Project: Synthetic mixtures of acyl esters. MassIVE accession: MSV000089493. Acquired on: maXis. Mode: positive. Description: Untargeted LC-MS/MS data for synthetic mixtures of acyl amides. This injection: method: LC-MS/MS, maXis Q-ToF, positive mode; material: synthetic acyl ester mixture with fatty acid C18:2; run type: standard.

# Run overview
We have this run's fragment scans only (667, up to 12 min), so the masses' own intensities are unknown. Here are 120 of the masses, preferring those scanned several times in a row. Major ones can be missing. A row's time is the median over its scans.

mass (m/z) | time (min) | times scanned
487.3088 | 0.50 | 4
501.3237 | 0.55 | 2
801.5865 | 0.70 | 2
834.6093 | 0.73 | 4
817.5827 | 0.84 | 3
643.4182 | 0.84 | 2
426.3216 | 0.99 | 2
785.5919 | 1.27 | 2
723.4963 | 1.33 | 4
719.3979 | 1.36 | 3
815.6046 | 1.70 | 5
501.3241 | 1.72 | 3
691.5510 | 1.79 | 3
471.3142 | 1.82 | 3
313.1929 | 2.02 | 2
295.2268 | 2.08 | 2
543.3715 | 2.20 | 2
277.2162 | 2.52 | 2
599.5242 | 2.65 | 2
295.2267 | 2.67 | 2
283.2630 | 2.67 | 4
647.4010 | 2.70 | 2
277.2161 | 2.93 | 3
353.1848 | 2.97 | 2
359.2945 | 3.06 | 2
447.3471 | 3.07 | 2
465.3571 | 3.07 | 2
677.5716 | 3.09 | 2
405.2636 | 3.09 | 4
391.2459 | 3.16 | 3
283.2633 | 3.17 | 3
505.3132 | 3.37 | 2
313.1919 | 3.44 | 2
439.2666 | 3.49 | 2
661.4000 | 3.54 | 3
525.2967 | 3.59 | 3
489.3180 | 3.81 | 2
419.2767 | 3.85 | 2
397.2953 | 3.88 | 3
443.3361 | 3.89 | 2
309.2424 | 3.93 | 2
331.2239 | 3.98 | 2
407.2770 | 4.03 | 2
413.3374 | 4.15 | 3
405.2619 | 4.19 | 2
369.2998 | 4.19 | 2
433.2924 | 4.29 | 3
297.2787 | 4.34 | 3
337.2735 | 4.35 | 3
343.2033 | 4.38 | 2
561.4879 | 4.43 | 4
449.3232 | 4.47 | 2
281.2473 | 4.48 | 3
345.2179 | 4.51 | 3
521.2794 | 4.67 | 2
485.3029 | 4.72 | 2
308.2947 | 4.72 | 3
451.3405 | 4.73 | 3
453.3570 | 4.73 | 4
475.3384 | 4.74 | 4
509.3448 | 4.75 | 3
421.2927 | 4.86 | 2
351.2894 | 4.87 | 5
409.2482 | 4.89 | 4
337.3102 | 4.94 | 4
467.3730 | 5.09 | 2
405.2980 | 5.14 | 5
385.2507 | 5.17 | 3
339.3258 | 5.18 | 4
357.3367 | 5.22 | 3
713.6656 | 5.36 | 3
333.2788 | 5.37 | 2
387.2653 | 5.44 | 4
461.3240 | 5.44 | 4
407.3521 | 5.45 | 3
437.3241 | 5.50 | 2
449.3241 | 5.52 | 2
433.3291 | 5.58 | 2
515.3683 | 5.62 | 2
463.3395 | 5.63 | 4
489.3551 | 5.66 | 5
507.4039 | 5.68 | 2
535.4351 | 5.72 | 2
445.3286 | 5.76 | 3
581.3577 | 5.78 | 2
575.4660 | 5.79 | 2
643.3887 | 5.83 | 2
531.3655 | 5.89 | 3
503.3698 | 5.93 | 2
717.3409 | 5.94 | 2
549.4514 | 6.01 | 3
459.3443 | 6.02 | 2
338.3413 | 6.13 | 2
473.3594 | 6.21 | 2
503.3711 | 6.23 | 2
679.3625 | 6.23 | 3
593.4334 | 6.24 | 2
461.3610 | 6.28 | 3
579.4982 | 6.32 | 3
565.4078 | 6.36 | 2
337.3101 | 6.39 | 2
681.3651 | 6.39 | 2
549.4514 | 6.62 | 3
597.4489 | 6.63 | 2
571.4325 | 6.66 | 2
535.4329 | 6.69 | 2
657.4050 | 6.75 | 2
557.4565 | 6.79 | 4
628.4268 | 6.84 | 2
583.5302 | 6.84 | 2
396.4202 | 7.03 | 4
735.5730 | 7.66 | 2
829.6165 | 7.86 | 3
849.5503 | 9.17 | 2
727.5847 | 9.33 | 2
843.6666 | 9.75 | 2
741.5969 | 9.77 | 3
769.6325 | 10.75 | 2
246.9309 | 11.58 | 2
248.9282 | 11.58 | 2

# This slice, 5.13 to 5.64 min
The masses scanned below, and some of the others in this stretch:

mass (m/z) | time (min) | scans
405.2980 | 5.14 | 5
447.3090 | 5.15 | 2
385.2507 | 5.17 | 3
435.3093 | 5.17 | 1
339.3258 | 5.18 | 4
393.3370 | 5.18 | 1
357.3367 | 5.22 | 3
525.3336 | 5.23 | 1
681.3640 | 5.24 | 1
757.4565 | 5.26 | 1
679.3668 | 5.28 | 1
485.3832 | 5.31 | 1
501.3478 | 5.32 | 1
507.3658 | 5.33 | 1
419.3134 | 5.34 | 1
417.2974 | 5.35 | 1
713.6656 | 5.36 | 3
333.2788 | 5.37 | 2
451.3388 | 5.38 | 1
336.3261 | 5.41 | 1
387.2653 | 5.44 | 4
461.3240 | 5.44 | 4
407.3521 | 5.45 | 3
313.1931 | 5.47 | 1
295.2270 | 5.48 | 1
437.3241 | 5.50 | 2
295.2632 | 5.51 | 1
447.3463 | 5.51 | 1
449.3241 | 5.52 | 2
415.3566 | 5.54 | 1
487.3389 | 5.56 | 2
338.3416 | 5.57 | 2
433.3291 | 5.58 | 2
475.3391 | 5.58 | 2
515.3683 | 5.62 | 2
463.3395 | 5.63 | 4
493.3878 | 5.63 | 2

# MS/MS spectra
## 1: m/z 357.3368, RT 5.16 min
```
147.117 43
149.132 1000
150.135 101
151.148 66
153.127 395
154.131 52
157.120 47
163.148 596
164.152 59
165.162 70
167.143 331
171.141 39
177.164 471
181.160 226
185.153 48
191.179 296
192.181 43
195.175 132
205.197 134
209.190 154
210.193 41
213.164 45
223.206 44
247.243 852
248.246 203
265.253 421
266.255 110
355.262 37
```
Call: C22H45O3+; most likely C22H44O3 as [M+H]+. No structure assigned.
Annotated peaks: 151.148 C11H19+; 167.143 C11H19O+; 177.164 C13H21+; 185.153 C11H21O2+; 191.179 C14H23+; 195.175 C13H23O+

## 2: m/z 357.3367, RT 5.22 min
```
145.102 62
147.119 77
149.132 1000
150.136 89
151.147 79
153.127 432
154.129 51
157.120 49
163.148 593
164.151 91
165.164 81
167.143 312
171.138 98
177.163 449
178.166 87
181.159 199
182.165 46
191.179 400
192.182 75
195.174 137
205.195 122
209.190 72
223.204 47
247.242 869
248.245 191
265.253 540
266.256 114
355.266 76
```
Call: C22H45O3+; most likely C22H44O3 as [M+H]+. No structure assigned. Likely class: Fatty Acyls.
Annotated peaks: 165.164 C12H21+; 167.143 C11H19O+; 171.138 C10H19O2+; 177.163 C13H21+; 181.159 C12H21O+; 191.179 C14H23+; 195.174 C13H23O+

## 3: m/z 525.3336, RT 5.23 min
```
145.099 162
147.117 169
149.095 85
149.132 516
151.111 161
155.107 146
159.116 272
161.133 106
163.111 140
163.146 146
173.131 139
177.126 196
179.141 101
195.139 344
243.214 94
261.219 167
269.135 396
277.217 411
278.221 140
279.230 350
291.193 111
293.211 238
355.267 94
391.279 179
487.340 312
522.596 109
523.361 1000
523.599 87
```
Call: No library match. Formula: undetermined. Low-mass fragments fit 155.107 C9H15O2+.

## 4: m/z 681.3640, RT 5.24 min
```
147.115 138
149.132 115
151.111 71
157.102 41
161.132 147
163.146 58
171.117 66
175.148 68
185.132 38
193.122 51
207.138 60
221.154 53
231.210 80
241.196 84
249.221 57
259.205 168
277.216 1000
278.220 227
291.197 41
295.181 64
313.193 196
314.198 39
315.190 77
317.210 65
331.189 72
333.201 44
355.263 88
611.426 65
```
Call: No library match. Formula: undetermined. Low-mass fragments fit 171.117 C13H15+.

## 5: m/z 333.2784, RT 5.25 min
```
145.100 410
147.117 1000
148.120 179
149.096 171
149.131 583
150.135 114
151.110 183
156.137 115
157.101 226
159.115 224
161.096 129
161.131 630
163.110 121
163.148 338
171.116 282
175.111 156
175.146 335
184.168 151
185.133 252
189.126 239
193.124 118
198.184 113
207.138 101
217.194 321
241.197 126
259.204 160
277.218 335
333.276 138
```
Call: The ion is C22H37O2+.
Annotated peaks: 149.096 C10H13O+; 157.101 C12H13+; 161.096 C11H13O+; 171.116 C13H15+; 175.111 C12H15O+; 207.138 C13H19O2+; 217.194 C16H25+; 259.204 C18H27O+ (C4H10O lost); 333.276 precursor

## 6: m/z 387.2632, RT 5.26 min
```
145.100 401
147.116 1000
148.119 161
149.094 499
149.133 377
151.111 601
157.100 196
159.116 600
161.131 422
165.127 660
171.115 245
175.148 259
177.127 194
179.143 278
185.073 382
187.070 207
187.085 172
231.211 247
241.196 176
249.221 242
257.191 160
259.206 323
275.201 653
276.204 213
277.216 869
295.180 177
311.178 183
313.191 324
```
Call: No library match. Formula: undetermined.

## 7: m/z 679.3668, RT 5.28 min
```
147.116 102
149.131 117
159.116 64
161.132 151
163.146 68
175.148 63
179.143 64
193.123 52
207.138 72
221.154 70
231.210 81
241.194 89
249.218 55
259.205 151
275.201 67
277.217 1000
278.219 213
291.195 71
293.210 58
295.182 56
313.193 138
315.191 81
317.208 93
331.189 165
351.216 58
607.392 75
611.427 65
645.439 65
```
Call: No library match. Formula: undetermined.

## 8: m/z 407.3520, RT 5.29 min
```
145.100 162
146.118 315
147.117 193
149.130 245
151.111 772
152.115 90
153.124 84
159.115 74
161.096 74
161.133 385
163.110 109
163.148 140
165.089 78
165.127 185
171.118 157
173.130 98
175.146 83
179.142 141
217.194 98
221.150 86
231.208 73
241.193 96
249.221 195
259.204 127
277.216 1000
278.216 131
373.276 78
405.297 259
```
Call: C26H47O3+; most likely C26H46O3 as [M+H]+. No structure assigned. Likely class: Fatty Acyls.
Annotated peaks: 161.096 C11H13O+; 179.142 C12H19O+; 217.194 C16H25+; 249.221 C17H29O+

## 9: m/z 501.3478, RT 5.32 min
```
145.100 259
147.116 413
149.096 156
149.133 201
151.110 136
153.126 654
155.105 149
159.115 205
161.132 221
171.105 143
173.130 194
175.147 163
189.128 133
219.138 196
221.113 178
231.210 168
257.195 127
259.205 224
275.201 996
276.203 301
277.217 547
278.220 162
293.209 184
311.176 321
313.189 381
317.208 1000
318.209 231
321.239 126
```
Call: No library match. Formula: undetermined. Low-mass fragments fit 149.096 C10H13O+.

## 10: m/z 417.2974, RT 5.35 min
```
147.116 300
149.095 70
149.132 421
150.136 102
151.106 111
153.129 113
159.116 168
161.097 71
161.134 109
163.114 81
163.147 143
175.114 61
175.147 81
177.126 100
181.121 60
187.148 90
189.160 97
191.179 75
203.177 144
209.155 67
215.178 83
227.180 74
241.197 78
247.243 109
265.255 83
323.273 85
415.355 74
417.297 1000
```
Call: Tentative composition C24H42NaO4+.
Annotated peaks: 149.095 C10H13O+; 177.126 C12H17O+; 181.121 C11H17O2+; 187.148 C14H19+; 191.179 C14H23+; 247.243 C18H31+; 323.273 C24H35+; 417.297 precursor

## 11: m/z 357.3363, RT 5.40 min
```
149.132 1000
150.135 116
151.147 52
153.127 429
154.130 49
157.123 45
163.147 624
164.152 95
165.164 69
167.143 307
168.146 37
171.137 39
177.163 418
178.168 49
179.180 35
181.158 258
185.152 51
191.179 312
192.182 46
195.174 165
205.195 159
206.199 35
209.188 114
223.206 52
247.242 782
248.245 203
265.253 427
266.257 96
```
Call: C22H45O3+; most likely C22H44O3 as [M+H]+. No structure assigned.
Annotated peaks: 151.147 C11H19+; 165.164 C12H21+; 167.143 C11H19O+; 177.163 C13H21+; 181.158 C12H21O+; 191.179 C14H23+; 195.174 C13H23O+

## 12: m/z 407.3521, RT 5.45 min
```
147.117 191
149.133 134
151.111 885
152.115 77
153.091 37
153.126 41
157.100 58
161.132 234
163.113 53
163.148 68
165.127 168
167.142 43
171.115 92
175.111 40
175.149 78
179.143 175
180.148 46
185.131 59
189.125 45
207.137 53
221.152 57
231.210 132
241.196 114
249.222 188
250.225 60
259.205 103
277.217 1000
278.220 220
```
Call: C26H47O3+; most likely C26H46O3 as [M+H]+. No structure assigned.
Annotated peaks: 167.142 C11H19O+; 175.111 C12H15O+; 179.143 C12H19O+; 185.131 C14H17+; 207.137 C13H19O2+; 231.210 C17H27+; 249.222 C17H29O+

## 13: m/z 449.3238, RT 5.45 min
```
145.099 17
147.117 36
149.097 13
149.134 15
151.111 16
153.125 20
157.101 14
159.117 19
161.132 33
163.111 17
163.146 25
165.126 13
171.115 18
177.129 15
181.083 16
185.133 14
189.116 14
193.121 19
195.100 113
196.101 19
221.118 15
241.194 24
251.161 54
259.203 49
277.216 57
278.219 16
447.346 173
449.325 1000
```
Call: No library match. Formula: undetermined. Low-mass fragments fit 157.101 C12H13+.

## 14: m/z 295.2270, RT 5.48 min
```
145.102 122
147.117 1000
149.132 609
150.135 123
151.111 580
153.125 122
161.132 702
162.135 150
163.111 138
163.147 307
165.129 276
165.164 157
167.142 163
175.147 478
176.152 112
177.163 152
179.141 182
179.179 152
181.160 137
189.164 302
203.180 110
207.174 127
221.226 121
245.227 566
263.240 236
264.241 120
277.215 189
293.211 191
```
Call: C18H31O3+; most likely C18H30O3 as [M+H]+. No structure assigned.
Annotated peaks: 165.164 C12H21+; 167.142 C11H19O+; 177.163 C13H21+; 179.179 C13H23+; 203.180 C15H23+ (C3H8O3 lost); 207.174 C14H23O+ (C4H8O2 lost); 221.226 C16H29+ (C2H2O3 lost)

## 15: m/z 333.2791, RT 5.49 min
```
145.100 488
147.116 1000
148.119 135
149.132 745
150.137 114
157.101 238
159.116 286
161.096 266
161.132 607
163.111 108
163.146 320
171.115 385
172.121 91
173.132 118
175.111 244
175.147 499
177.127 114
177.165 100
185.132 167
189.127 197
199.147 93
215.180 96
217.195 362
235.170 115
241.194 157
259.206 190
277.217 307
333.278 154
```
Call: The ion is C22H37O2+.
Annotated peaks: 157.101 C12H13+; 161.096 C11H13O+; 173.132 C13H17+; 175.111 C12H15O+; 177.127 C12H17O+; 189.127 C13H17O+; 215.180 C16H23+; 217.195 C16H25+; 259.206 C18H27O+ (C4H10O lost); 333.278 precursor

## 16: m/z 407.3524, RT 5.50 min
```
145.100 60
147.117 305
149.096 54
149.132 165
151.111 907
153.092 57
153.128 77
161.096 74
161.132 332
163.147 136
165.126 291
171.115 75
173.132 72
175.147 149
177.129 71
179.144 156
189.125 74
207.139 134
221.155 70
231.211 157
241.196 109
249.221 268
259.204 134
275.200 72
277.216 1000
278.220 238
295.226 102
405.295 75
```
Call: C26H47O3+; most likely C26H46O3 as [M+H]+. No structure assigned. Likely class: Fatty Acyls.
Annotated peaks: 149.096 C10H13O+; 153.092 C9H13O2+; 161.096 C11H13O+; 173.132 C13H17+; 231.211 C17H27+; 249.221 C17H29O+; 295.226 C18H31O3+

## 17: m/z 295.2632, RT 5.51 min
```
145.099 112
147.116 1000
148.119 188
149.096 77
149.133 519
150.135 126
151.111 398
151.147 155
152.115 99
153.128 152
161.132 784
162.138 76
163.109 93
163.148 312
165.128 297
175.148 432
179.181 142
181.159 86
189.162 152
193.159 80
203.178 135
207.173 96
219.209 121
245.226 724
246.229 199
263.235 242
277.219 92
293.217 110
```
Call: C19H35O2+; most likely C19H34O2 as [M+H]+. No structure assigned. Likely class: Fatty Acyls.
Annotated peaks: 149.096 C10H13O+; 151.147 C11H19+; 181.159 C12H21O+; 193.159 C13H21O+; 207.173 C14H23O+ (C5H12O lost); 245.226 C18H29+; 263.235 C18H31O+ (CH4O lost)

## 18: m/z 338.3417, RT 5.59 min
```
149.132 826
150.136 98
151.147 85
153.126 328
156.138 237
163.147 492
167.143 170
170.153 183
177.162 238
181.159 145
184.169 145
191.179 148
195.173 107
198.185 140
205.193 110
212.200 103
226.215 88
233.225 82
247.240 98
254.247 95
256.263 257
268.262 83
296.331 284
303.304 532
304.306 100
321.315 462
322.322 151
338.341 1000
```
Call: The ion is C22H44NO+.
Annotated peaks: 151.147 C11H19+; 156.138 C9H18NO+; 167.143 C11H19O+; 170.153 C10H20NO+; 181.159 C12H21O+; 184.169 C11H22NO+; 195.173 C13H23O+; 198.185 C12H24NO+; 212.200 C13H26NO+; 226.215 C14H28NO+; 254.247 C16H32NO+ (C6H12 lost); 256.263 C16H34NO+ (C6H10 lost); 268.262 C17H34NO+ (C5H10 lost); 296.331 C20H42N+ (C2H2O lost); 303.304 C22H39+ (H2O + NH3 lost); 321.315 C22H41O+ (NH3 lost); 338.341 precursor

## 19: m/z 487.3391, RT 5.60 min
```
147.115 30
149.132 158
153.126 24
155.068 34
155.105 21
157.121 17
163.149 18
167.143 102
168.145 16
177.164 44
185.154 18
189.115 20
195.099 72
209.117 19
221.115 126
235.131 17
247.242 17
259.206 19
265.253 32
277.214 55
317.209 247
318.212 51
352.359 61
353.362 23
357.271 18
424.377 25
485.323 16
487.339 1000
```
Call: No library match. Formula: undetermined. Low-mass fragments fit 167.143 C11H19O+.

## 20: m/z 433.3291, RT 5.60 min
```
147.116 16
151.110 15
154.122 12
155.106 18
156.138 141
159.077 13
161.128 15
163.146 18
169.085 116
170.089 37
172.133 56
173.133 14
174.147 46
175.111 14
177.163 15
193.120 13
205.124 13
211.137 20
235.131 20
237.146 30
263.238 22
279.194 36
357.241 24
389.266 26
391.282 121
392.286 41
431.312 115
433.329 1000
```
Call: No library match. Formula: undetermined. Precursor loses C3H6 to 391.282. Low-mass fragments fit 172.133 C9H18NO2+, 156.138 C9H18NO+.

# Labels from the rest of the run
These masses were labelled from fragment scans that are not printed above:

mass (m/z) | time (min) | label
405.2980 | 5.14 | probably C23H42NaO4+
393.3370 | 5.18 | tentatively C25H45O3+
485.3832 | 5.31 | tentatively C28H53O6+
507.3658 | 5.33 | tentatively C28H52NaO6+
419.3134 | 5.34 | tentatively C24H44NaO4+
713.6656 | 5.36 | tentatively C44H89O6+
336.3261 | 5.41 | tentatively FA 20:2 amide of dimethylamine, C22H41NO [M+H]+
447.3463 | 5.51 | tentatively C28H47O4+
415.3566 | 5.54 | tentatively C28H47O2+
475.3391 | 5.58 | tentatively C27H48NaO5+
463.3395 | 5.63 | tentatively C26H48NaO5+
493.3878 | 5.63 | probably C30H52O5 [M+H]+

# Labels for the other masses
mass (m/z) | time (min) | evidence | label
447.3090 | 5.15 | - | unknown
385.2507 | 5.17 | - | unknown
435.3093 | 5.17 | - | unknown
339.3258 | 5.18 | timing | probably [M+H-H2O]+ of the molecule that gives 357.3367 (C22H44O3)
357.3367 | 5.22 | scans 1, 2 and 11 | probably C22H44O3 [M+H]+
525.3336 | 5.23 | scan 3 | unknown
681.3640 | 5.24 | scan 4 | unknown
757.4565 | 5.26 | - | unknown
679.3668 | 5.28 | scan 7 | unknown
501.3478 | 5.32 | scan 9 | unknown
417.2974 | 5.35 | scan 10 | tentatively C24H42NaO4+
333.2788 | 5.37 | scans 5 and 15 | C22H37O2+
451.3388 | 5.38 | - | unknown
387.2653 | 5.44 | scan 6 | unknown
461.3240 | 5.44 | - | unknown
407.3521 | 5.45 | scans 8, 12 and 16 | probably C26H46O3 [M+H]+
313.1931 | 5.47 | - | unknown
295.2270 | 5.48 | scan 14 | probably C18H30O3 [M+H]+
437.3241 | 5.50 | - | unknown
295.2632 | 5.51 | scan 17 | probably C19H34O2 [M+H]+
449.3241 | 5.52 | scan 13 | unknown
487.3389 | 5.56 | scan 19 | unknown
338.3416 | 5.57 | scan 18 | C22H44NO+
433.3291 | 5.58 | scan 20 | unknown
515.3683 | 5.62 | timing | probably [M+Na]+ of the molecule that gives 493.3878 (C30H52O5)

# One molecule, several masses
- At 5.22 min, 2 masses probably come from one molecule, C22H44O3: 357.3367 [M+H]+ and 339.3258 [M+H-H2O]+.
- At 5.63 min, 2 masses probably come from one molecule, C30H52O5: 493.3878 [M+H]+ and 515.3683 [M+Na]+.